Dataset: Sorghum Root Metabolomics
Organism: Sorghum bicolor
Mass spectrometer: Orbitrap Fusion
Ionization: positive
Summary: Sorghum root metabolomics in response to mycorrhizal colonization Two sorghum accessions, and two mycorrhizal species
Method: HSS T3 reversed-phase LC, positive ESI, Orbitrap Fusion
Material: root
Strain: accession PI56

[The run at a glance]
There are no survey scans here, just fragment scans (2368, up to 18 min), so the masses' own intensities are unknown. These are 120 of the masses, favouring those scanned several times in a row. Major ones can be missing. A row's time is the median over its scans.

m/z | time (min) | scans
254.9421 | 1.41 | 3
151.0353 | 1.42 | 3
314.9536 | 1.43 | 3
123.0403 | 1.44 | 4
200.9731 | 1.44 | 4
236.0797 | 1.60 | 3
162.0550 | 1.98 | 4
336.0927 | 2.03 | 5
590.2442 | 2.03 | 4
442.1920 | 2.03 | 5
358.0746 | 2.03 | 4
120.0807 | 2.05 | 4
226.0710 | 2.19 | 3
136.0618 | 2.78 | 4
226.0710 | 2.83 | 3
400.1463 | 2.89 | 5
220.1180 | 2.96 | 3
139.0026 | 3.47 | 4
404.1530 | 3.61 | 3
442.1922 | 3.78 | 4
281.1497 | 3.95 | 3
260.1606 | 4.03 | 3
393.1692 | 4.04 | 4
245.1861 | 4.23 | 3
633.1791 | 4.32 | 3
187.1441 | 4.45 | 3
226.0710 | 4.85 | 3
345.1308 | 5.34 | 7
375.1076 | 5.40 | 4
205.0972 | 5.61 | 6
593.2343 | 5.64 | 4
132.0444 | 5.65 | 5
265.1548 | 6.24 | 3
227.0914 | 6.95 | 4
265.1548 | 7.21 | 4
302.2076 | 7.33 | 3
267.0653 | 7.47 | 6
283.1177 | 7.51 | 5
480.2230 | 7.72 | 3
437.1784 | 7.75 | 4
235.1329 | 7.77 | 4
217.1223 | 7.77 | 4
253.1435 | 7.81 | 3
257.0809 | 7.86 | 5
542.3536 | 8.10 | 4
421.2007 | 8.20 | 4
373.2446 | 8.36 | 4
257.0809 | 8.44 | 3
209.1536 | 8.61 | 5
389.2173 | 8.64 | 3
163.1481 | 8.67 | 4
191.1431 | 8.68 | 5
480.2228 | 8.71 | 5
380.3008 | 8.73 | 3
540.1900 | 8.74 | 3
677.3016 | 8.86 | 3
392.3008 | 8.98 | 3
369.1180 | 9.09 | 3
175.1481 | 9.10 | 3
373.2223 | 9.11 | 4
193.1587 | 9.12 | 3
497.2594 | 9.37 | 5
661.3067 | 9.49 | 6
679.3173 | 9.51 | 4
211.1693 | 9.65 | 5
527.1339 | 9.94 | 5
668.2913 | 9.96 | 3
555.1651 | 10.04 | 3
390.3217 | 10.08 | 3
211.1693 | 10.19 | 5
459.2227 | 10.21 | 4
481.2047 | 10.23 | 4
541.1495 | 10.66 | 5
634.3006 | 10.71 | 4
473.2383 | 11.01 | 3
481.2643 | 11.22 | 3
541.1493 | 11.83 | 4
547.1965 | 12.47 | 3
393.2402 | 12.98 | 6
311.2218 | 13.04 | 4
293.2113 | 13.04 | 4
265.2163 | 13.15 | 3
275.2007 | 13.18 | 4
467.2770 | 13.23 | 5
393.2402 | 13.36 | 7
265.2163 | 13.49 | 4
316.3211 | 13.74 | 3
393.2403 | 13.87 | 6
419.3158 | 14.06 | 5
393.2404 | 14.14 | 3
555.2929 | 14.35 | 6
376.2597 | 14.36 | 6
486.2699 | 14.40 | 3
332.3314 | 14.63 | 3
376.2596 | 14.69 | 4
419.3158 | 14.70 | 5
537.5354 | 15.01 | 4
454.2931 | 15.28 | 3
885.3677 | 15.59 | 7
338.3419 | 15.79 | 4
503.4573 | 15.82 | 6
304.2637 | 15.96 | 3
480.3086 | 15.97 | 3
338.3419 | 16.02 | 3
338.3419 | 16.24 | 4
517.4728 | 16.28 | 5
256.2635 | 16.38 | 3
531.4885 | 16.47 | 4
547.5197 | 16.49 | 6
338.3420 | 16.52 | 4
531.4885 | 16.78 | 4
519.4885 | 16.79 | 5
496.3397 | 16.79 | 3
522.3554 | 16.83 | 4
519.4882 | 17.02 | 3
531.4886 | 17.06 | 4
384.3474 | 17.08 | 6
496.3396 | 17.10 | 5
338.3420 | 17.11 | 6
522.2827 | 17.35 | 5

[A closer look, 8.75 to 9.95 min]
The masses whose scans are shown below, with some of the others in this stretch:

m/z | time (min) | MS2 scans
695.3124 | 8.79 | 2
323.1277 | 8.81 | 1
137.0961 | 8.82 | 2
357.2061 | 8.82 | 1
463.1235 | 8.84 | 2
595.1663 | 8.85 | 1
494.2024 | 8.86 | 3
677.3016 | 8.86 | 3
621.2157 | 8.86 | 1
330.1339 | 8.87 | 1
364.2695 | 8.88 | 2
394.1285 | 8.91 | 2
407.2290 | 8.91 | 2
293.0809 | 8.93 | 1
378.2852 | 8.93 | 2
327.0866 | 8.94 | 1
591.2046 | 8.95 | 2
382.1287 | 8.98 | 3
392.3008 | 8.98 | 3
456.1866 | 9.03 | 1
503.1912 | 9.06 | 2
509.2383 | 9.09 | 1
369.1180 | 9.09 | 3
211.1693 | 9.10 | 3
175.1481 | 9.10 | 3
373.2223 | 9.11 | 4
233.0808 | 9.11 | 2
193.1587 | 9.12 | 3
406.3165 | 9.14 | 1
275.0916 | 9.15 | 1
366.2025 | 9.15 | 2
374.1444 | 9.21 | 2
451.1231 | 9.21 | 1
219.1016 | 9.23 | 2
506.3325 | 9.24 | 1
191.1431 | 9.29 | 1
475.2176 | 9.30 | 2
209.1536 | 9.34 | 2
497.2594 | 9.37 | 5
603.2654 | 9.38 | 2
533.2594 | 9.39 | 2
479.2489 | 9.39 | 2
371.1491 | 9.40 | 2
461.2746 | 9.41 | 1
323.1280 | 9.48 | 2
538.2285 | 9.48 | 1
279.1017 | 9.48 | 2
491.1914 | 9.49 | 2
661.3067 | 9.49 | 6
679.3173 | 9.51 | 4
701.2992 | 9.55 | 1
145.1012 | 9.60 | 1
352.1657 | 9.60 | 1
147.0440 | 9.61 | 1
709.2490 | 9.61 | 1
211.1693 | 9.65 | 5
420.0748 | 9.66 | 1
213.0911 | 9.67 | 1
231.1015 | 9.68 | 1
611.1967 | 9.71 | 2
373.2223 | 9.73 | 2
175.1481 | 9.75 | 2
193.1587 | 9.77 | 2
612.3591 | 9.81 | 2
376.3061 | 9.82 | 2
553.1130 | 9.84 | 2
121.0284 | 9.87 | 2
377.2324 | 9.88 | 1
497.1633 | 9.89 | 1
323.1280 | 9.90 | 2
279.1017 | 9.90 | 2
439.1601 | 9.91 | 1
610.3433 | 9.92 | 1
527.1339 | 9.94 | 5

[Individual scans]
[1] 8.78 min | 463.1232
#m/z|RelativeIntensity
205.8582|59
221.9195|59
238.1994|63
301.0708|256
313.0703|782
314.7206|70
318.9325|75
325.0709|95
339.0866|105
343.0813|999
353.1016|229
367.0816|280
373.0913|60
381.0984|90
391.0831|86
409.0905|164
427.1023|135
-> Ion formula C22H23O11+; adduct and structure open.

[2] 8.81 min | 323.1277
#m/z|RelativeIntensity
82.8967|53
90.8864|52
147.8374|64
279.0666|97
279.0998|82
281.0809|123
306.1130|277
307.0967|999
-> Ion formula C20H19O4+; adduct and structure open.

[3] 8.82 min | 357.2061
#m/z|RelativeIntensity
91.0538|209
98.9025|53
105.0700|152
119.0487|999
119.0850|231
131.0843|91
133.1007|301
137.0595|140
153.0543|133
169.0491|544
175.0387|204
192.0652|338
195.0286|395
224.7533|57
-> Tentative composition C22H29O4+.
Fragment ions: 175.0387 C10H7O3+ | 169.0491 C8H9O4+ | 153.0543 C8H9O3+ | 137.0595 C8H9O2+ | 133.1007 C10H13+ | 131.0843 C10H11+ | 119.0850 C9H11+ | 119.0487 C8H7O+ | 105.0700 C8H9+ | 91.0538 C7H7+

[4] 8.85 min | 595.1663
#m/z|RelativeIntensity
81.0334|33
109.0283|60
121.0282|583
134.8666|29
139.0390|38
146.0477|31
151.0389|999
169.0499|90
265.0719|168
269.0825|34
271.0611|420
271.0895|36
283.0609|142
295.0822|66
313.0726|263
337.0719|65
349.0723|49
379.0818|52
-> [M]+ of C27H31O15; a weak lead is Cyanidin-3-O-rutinoside, CC1OC(OCC2OC(Oc3cc4c(O)cc(O)cc4[o+]c3-c3ccc(O)c(O)c3)C(O)C(O)C2O)C(O)C(O)C1O or something close to it. A better scan would help confirm this.
Fragment ions: 169.0499 C8H9O4+ | 151.0389 C8H7O3+ | 121.0282 C7H5O2+ | 109.0283 C6H5O2+

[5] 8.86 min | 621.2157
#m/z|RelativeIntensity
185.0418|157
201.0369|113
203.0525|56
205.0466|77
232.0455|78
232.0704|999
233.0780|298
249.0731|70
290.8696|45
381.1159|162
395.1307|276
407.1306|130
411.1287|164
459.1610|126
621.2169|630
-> [M+Na]+ of C28H38O14; a weak lead is COc1cc(C(O)C(COC2OC(CO)C(O)C(O)C2O)Oc2c(OC)cc(C=CCO)cc2OC)cc(OC)c1O or something close to it.
Fragment ions: 621.2169 C28H38NaO14+ (precursor) | 459.1610 C22H28NaO9+ | 407.1306 C18H24NaO9+ | 395.1307 C17H24NaO9+ | 381.1159 C18H21O9+ | 249.0731 C11H14NaO5+ | 233.0780 C11H14NaO4+ | 232.0704 C11H13NaO4+• | 205.0466 C9H10NaO4+ | 203.0525 C6H12NaO6+ | 201.0369 C6H10NaO6+ | 185.0418 C6H10NaO5+
Structure candidates for C28H38O14 [M+Na]+, most likely first: 14% COc1cc(C(O)C(COC2OC(CO)C(O)C(O)C2O)Oc2c(OC)cc(C=CCO)cc2OC)cc(OC)c1O | 86% something else

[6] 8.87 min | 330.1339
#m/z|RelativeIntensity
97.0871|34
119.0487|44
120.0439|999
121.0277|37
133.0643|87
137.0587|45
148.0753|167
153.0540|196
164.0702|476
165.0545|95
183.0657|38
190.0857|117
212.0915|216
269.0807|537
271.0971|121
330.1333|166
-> Likely formula C18H19NO5 ([M+H]+, ion C18H20NO5+).
Fragment ions: 330.1333 C18H20NO5+ (precursor) | 269.0807 C16H13O4+ loss of C2H7NO | 212.0915 C10H14NO4+ | 190.0857 C11H12NO2+ | 165.0545 C9H9O3+ | 164.0702 C9H10NO2+ | 153.0540 C8H9O3+ | 148.0753 C9H10NO+ | 137.0587 C8H9O2+ | 133.0643 C9H9O+ | 120.0439 C7H6NO+ | 119.0487 C8H7O+

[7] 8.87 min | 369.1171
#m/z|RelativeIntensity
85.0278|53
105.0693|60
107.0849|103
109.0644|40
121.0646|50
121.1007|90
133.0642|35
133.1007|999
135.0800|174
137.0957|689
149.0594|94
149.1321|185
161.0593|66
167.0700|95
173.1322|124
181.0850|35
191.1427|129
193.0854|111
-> Tentative composition C17H21O9+. A better scan would help confirm this.
Fragment ions: 193.0854 C11H13O3+ | 191.1427 C13H19O+ | 173.1322 C13H17+ | 167.0700 C9H11O3+ | 161.0593 C10H9O2+ | 149.1321 C11H17+ | 149.0594 C9H9O2+ | 137.0957 C9H13O+ | 135.0800 C9H11O+ | 133.1007 C10H13+ | 121.1007 C9H13+ | 121.0646 C8H9O+ | 107.0849 C8H11+ | 105.0693 C8H9+ | 85.0278 C4H5O2+

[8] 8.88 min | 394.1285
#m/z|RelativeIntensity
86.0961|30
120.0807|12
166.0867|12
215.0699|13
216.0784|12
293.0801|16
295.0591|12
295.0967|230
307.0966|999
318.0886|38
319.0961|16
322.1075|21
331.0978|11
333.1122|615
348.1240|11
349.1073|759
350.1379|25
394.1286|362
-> Tentative composition C22H20NO6+.

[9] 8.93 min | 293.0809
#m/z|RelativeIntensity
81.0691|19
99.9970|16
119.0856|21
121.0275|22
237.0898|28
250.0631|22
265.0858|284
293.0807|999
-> Ion formula C18H13O4+; adduct and structure open.
Fragment ions: 293.0807 C18H13O4+ (precursor) | 265.0858 C17H13O3+ loss of CO | 237.0898 C16H13O2+ loss of C2O2 | 121.0275 C7H5O2+

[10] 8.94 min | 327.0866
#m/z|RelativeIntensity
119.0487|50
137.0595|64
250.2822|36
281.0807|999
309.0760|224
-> Likely formula C18H14O6 ([M+H]+, ion C18H15O6+).
Fragment ions: 281.0807 C17H13O4+ loss of CH2O2 | 137.0595 C8H9O2+ | 119.0487 C8H7O+

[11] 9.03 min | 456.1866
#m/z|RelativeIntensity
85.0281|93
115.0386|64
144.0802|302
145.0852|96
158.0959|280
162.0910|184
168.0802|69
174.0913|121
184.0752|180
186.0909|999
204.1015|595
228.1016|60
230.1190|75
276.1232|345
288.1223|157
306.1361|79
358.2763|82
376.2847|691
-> Likely formula C21H29NO10 ([M+H]+, ion C21H30NO10+).
Fragment ions: 288.1223 C16H18NO4+ | 276.1232 C15H18NO4+ | 228.1016 C14H14NO2+ | 204.1015 C12H14NO2+ | 186.0909 C12H12NO+ | 184.0752 C12H10NO+ | 174.0913 C11H12NO+ | 168.0802 C12H10N+ | 162.0910 C10H12NO+ | 158.0959 C11H12N+ | 144.0802 C10H10N+ | 115.0386 C5H7O3+ | 85.0281 C4H5O2+

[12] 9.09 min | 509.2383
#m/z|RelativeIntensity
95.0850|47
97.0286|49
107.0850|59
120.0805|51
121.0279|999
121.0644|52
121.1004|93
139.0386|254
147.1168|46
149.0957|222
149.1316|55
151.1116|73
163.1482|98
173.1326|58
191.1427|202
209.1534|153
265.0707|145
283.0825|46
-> Ion formula C26H37O10+; adduct and structure open.
Fragment ions: 265.0707 C13H13O6+ | 209.1534 C13H21O2+ | 191.1427 C13H19O+ | 173.1326 C13H17+ | 163.1482 C12H19+ | 151.1116 C10H15O+ | 149.1316 C11H17+ | 149.0957 C10H13O+ | 147.1168 C11H15+ | 139.0386 C7H7O3+ | 121.1004 C9H13+ | 121.0644 C8H9O+ | 121.0279 C7H5O2+ | 107.0850 C8H11+ | 97.0286 C5H5O2+ | 95.0850 C7H11+

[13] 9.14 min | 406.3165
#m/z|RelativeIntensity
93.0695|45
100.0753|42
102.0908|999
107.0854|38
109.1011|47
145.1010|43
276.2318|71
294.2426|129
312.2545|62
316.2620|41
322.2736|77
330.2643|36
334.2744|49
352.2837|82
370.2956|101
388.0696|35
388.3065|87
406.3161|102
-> Ion formula C21H44NO6+; adduct and structure open. Likely class: Fatty Acyls.
Fragment ions: 406.3161 C21H44NO6+ (precursor) | 352.2837 C21H38NO3+ loss of 3 H2O | 322.2736 C20H36NO2+ | 316.2620 C21H34NO+ | 294.2426 C18H32NO2+ | 276.2318 C18H30NO+ | 145.1010 C11H13+ | 109.1011 C8H13+ | 102.0908 C5H12NO+ | 100.0753 C5H10NO+ | 93.0695 C7H9+

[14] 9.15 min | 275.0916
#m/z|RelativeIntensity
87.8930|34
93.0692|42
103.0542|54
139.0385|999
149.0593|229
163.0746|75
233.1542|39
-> Likely formula C15H14O5 ([M+H]+, ion C15H15O5+). Likely class: Flavonoids.
Fragment ions: 163.0746 C10H11O2+ | 149.0593 C9H9O2+ | 139.0385 C7H7O3+ | 103.0542 C8H7+ | 93.0692 C7H9+
Structure candidates for C15H14O5 [M+H]+, most likely first: 12% Luteoliflavan, Oc1cc(O)c2c(c1)OC(c1ccc(O)c(O)c1)CC2 | 12% Afzelechin, Oc1ccc(C2Oc3cc(O)cc(O)c3CC2O)cc1 | 76% something else

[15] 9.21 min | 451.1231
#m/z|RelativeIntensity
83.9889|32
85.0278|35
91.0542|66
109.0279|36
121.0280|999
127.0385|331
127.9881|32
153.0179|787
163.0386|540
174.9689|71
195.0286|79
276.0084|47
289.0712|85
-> Likely formula C21H22O11 ([M+H]+, ion C21H23O11+). Likely class: Flavonoids.
Fragment ions: 195.0286 C9H7O5+ | 163.0386 C9H7O3+ | 153.0179 C7H5O4+ | 127.0385 C6H7O3+ | 121.0280 C7H5O2+ | 91.0542 C7H7+

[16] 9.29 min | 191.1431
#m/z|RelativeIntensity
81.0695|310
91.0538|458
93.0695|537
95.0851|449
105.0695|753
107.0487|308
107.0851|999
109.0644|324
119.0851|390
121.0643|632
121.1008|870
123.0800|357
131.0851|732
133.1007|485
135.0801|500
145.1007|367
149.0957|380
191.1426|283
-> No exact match. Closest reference: Dihydrojasmonic Acid, CCCCCC1C(=O)CCC1CC(=O)O ([M+H-2H2O]+ 177.1274), shifted by +14.0157 (+CH2). That gives C13H19O+. Likely change: one more CH2 (methylated form or homolog). Treat the relationship as a lead only.
Fragment ions: 191.1426 C13H19O+ (precursor) | 149.0957 C10H13O+ loss of C3H6 | 145.1007 C11H13+ loss of C2H6O | 135.0801 C9H11O+ loss of C4H8 | 133.1007 C10H13+ loss of C3H6O | 131.0851 C10H11+ loss of C3H8O | 123.0800 C8H11O+ loss of C5H8 | 121.1008 C9H13+ loss of C4H6O | 121.0643 C8H9O+ loss of C5H10 | 119.0851 C9H11+ loss of C4H8O | 109.0644 C7H9O+ loss of C6H10 | 107.0851 C8H11+ loss of C5H8O | 107.0487 C7H7O+ loss of C6H12 | 105.0695 C8H9+ loss of C5H10O | 95.0851 C7H11+ loss of C6H8O | 93.0695 C7H9+ loss of C6H10O | 91.0538 C7H7+ | 81.0695 C6H9+

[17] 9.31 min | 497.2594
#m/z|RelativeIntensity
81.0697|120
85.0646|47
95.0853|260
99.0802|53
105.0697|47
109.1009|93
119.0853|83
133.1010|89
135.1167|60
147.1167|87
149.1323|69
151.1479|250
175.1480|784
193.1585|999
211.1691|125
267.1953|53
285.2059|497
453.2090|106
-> Likely formula C22H40O12 ([M+H]+, ion C22H41O12+). Likely class: Fatty Acyls.
Fragment ions: 285.2059 C16H29O4+ | 267.1953 C16H27O3+ | 211.1691 C13H23O2+ | 193.1585 C13H21O+ | 175.1480 C13H19+ | 151.1479 C11H19+ | 149.1323 C11H17+ | 147.1167 C11H15+ | 135.1167 C10H15+ | 133.1010 C10H13+ | 119.0853 C9H11+ | 109.1009 C8H13+ | 105.0697 C8H9+ | 99.0802 C6H11O+ | 95.0853 C7H11+ | 85.0646 C5H9O+ | 81.0697 C6H9+

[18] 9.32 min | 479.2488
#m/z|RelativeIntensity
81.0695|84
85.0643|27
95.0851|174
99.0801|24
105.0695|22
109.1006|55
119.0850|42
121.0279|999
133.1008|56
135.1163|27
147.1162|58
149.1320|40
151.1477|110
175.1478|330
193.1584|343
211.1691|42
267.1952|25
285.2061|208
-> Appears at about the same time as scan 17, and the two masses fit one molecule, C22H40O12, as [M+H]+ there and [M+H-H2O]+ here. So this ion is probably C22H39O11+.
Fragment ions: 285.2061 C16H29O4+ | 211.1691 C13H23O2+ | 193.1584 C13H21O+ | 175.1478 C13H19+ | 151.1477 C11H19+ | 147.1162 C11H15+ | 133.1008 C10H13+ | 121.0279 C7H5O2+ | 119.0850 C9H11+ | 109.1006 C8H13+ | 95.0851 C7H11+ | 81.0695 C6H9+

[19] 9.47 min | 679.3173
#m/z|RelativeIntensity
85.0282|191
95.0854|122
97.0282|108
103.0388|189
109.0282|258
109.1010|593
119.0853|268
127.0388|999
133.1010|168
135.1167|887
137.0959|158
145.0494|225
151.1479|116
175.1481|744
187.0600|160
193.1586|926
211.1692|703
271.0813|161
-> Likely formula C31H50O16 ([M+H]+, ion C31H51O16+).
Fragment ions: 271.0813 C12H15O7+ | 211.1692 C13H23O2+ | 193.1586 C13H21O+ | 187.0600 C8H11O5+ | 175.1481 C13H19+ | 151.1479 C11H19+ | 145.0494 C6H9O4+ | 137.0959 C9H13O+ | 135.1167 C10H15+ | 133.1010 C10H13+ | 127.0388 C6H7O3+ | 119.0853 C9H11+ | 109.1010 C8H13+ | 109.0282 C6H5O2+ | 103.0388 C4H7O3+ | 97.0282 C5H5O2+ | 95.0854 C7H11+ | 85.0282 C4H5O2+

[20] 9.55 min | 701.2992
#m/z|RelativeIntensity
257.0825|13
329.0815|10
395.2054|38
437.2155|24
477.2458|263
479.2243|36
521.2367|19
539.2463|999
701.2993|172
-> Appears at about the same time as scan 19, and the two masses fit one molecule, C31H50O16, as [M+H]+ there and [M+Na]+ here. So this ion is probably C31H50NaO16+.

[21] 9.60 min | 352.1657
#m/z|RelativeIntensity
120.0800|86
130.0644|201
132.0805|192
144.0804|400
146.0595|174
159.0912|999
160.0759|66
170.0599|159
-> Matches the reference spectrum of Trp-Phe. Formula C20H21N3O3, ion [M+H]+, structure NC(Cc1c[nH]c2ccccc12)C(=O)NC(Cc1ccccc1)C(=O)O. Regioisomers cannot be ruled out by MS2.
Fragment ions: 170.0599 C11H8NO+ | 160.0759 C10H10NO+ | 159.0912 C10H11N2+ tryptophan immonium | 146.0595 C9H8NO+ | 144.0804 C10H10N+ | 132.0805 C9H10N+ from *Cc1c[nH]c2ccccc12 | 130.0644 C9H8N+ indolylmethyl (quinolinium) | 120.0800 C8H10N+ phenylalanine immonium

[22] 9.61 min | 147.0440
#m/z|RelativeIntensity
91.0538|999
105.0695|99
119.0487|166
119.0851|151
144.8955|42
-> Ion formula C9H7O2+; adduct and structure open. Possibly formed in the source.
Fragment ions: 119.0487 C8H7O+ loss of CO | 91.0538 C7H7+ loss of C2O2

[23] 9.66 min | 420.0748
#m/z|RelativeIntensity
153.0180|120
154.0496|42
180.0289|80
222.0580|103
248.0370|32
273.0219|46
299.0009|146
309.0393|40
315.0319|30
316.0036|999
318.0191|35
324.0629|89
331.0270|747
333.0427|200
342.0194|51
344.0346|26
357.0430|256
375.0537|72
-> Likely formula C19H17NO8S ([M+H]+, ion C19H18NO8S+).
Fragment ions: 333.0427 C16H13O6S+ loss of C3H5NO2 | 331.0270 C16H11O6S+ loss of C3H7NO2 | 316.0036 C15H8O6S+• | 309.0393 C17H9O6+ | 222.0580 C11H12NO2S+ | 180.0289 C8H6NO4+ | 154.0496 C7H8NO3+ | 153.0180 C7H5O4+

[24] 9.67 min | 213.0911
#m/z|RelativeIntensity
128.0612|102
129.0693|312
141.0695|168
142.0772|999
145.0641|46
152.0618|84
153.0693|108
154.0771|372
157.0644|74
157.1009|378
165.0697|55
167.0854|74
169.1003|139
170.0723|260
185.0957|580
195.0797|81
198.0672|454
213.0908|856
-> Ion formula C14H13O2+; adduct and structure open.
Fragment ions: 213.0908 C14H13O2+ (precursor) | 198.0672 C13H10O2+• | 195.0797 C14H11O+ loss of H2O | 185.0957 C13H13O+ loss of CO | 170.0723 C12H10O+• | 169.1003 C13H13+ loss of CO2 | 167.0854 C13H11+ loss of CH2O2 | 165.0697 C13H9+ loss of CH4O2 | 157.1009 C12H13+ loss of C2O2 | 157.0644 C11H9O+ loss of C3H4O | 154.0771 C12H10+• | 153.0693 C12H9+ loss of C2H4O2 | 145.0641 C10H9O+ loss of C4H4O | 142.0772 C11H10+• | 141.0695 C11H9+ loss of C3H4O2 | 129.0693 C10H9+ loss of C4H4O2 | 128.0612 C10H8+•

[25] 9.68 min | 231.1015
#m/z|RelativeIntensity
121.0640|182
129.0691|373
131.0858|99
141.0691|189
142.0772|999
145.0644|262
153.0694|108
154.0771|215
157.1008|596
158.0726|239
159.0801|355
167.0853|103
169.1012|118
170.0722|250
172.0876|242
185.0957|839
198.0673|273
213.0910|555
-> Ion formula C14H15O3+; adduct and structure open.
Fragment ions: 213.0910 C14H13O2+ loss of H2O | 198.0673 C13H10O2+• | 185.0957 C13H13O+ loss of CH2O2 | 172.0876 C12H12O+• | 170.0722 C12H10O+• | 169.1012 C13H13+ loss of CH2O3 | 167.0853 C13H11+ loss of CH2O2 + H2O | 159.0801 C11H11O+ loss of C3H4O2 | 158.0726 C11H10O+• | 157.1008 C12H13+ loss of C2H2O3 | 154.0771 C12H10+• | 153.0694 C12H9+ loss of C2H6O3 | 145.0644 C10H9O+ loss of C4H6O2 | 142.0772 C11H10+• | 141.0691 C11H9+ loss of C3H6O3 | 131.0858 C10H11+ | 129.0691 C10H9+ | 121.0640 C8H9O+

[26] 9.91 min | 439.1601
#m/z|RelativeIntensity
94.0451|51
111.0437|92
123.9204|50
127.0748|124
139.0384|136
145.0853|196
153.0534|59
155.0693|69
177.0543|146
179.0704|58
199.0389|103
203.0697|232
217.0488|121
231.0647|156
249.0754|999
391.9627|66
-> Likely formula C21H26O10 ([M+H]+, ion C21H27O10+).
Fragment ions: 249.0754 C13H13O5+ | 231.0647 C13H11O4+ | 217.0488 C12H9O4+ | 203.0697 C12H11O3+ | 199.0389 C12H7O3+ | 179.0704 C10H11O3+ | 177.0543 C10H9O3+ | 155.0693 C8H11O3+ | 153.0534 C8H9O3+ | 145.0853 C7H13O3+ | 139.0384 C7H7O3+ | 127.0748 C7H11O2+ | 111.0437 C6H7O2+

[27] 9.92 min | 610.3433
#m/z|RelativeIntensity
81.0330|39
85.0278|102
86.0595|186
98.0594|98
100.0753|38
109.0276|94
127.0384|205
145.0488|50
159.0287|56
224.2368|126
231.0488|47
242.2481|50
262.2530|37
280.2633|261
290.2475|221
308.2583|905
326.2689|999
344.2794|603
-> Tentative composition C28H52NO13+.
Fragment ions: 344.2794 C19H38NO4+ | 326.2689 C19H36NO3+ | 308.2583 C19H34NO2+ | 290.2475 C19H32NO+ | 280.2633 C18H34NO+ | 242.2481 C15H32NO+ | 231.0488 C9H11O7+ | 224.2368 C15H30N+ | 159.0287 C6H7O5+ | 145.0488 C6H9O4+ | 127.0384 C6H7O3+ | 109.0276 C6H5O2+ | 98.0594 C5H8NO+ | 86.0595 C4H8NO+ | 85.0278 C4H5O2+

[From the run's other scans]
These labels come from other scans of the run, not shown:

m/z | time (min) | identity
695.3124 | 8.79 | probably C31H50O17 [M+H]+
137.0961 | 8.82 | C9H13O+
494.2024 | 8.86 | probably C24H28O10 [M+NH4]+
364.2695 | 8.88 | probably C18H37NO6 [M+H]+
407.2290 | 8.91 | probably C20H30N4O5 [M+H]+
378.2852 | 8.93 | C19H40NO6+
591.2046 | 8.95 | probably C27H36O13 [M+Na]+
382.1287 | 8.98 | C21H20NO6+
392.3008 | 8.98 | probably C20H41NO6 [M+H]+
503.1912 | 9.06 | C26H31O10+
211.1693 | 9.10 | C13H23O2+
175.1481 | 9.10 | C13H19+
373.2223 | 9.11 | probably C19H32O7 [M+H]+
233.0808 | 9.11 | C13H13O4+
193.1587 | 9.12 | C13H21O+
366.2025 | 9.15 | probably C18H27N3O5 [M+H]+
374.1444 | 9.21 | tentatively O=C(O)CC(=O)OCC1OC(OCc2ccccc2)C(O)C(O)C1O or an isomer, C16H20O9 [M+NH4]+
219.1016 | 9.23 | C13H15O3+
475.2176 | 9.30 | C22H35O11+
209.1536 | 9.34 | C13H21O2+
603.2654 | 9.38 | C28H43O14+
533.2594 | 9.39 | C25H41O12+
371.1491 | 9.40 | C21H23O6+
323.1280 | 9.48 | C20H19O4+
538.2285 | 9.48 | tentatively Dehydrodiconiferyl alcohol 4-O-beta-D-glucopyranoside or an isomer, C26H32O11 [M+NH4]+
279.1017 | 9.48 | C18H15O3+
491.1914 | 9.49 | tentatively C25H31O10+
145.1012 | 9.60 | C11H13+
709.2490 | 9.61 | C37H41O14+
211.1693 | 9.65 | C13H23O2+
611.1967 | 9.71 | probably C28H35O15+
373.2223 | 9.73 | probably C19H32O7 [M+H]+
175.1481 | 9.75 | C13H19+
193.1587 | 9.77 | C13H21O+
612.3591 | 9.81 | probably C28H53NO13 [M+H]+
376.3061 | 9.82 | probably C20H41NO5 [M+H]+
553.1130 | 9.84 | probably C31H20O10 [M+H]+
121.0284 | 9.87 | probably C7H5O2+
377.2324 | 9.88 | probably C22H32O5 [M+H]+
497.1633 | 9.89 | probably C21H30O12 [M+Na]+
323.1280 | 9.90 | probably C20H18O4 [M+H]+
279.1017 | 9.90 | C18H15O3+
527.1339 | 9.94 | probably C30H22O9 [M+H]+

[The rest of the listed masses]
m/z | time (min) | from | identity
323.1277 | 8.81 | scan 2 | probably C20H19O4+
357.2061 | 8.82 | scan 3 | tentatively C22H29O4+
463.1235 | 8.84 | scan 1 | probably C22H23O11+
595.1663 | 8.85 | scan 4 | tentatively Cyanidin-3-O-rutinoside or an isomer, C27H31O15 [M]+
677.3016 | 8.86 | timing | probably [M+H-H2O]+ of the molecule that gives 695.3124 (C31H50O17)
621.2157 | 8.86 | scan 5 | tentatively COc1cc(C(O)C(COC2OC(CO)C(O)C(O)C2O)Oc2c(OC)cc(C=CCO)cc2OC)cc(OC)c1O or an isomer, C28H38O14 [M+Na]+
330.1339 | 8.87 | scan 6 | probably C18H19NO5 [M+H]+
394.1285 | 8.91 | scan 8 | tentatively C22H20NO6+
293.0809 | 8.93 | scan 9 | C18H13O4+
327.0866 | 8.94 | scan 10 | probably C18H14O6 [M+H]+
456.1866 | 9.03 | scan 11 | probably C21H29NO10 [M+H]+
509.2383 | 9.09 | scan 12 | C26H37O10+
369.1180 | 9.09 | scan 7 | tentatively C17H21O9+
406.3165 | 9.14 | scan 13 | C21H44NO6+
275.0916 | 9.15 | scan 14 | probably C15H14O5 [M+H]+
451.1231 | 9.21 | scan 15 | probably C21H22O11 [M+H]+
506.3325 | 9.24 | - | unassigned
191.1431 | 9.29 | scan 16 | C13H19O+
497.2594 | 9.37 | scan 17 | probably C22H40O12 [M+H]+
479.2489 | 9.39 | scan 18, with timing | probably [M+H-H2O]+ of the molecule that gives 497.2594 (C22H40O12)
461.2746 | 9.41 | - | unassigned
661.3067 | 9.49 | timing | probably [M+H-H2O]+ of the molecule that gives 679.3173 (C31H50O16)
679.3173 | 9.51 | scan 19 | probably C31H50O16 [M+H]+
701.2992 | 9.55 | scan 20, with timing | probably [M+Na]+ of the molecule that gives 679.3173 (C31H50O16)
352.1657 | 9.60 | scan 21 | putatively Trp-Phe, C20H21N3O3 [M+H]+
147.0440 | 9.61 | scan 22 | C9H7O2+
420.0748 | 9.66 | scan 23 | probably C19H17NO8S [M+H]+
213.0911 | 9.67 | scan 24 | C14H13O2+
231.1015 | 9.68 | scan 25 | C14H15O3+
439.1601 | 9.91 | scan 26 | probably C21H26O10 [M+H]+
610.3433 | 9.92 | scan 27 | tentatively C28H52NO13+

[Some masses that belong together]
- At 8.79 min, 2 masses probably come from one molecule, C31H50O17: 695.3124 [M+H]+ and 677.3016 [M+H-H2O]+.
- At 9.37 min, 2 masses probably come from one molecule, C22H40O12: 497.2594 [M+H]+ and 479.2489 [M+H-H2O]+.
- At 9.51 min, 3 masses probably come from one molecule, C31H50O16: 679.3173 [M+H]+, 701.2992 [M+Na]+ and 661.3067 [M+H-H2O]+.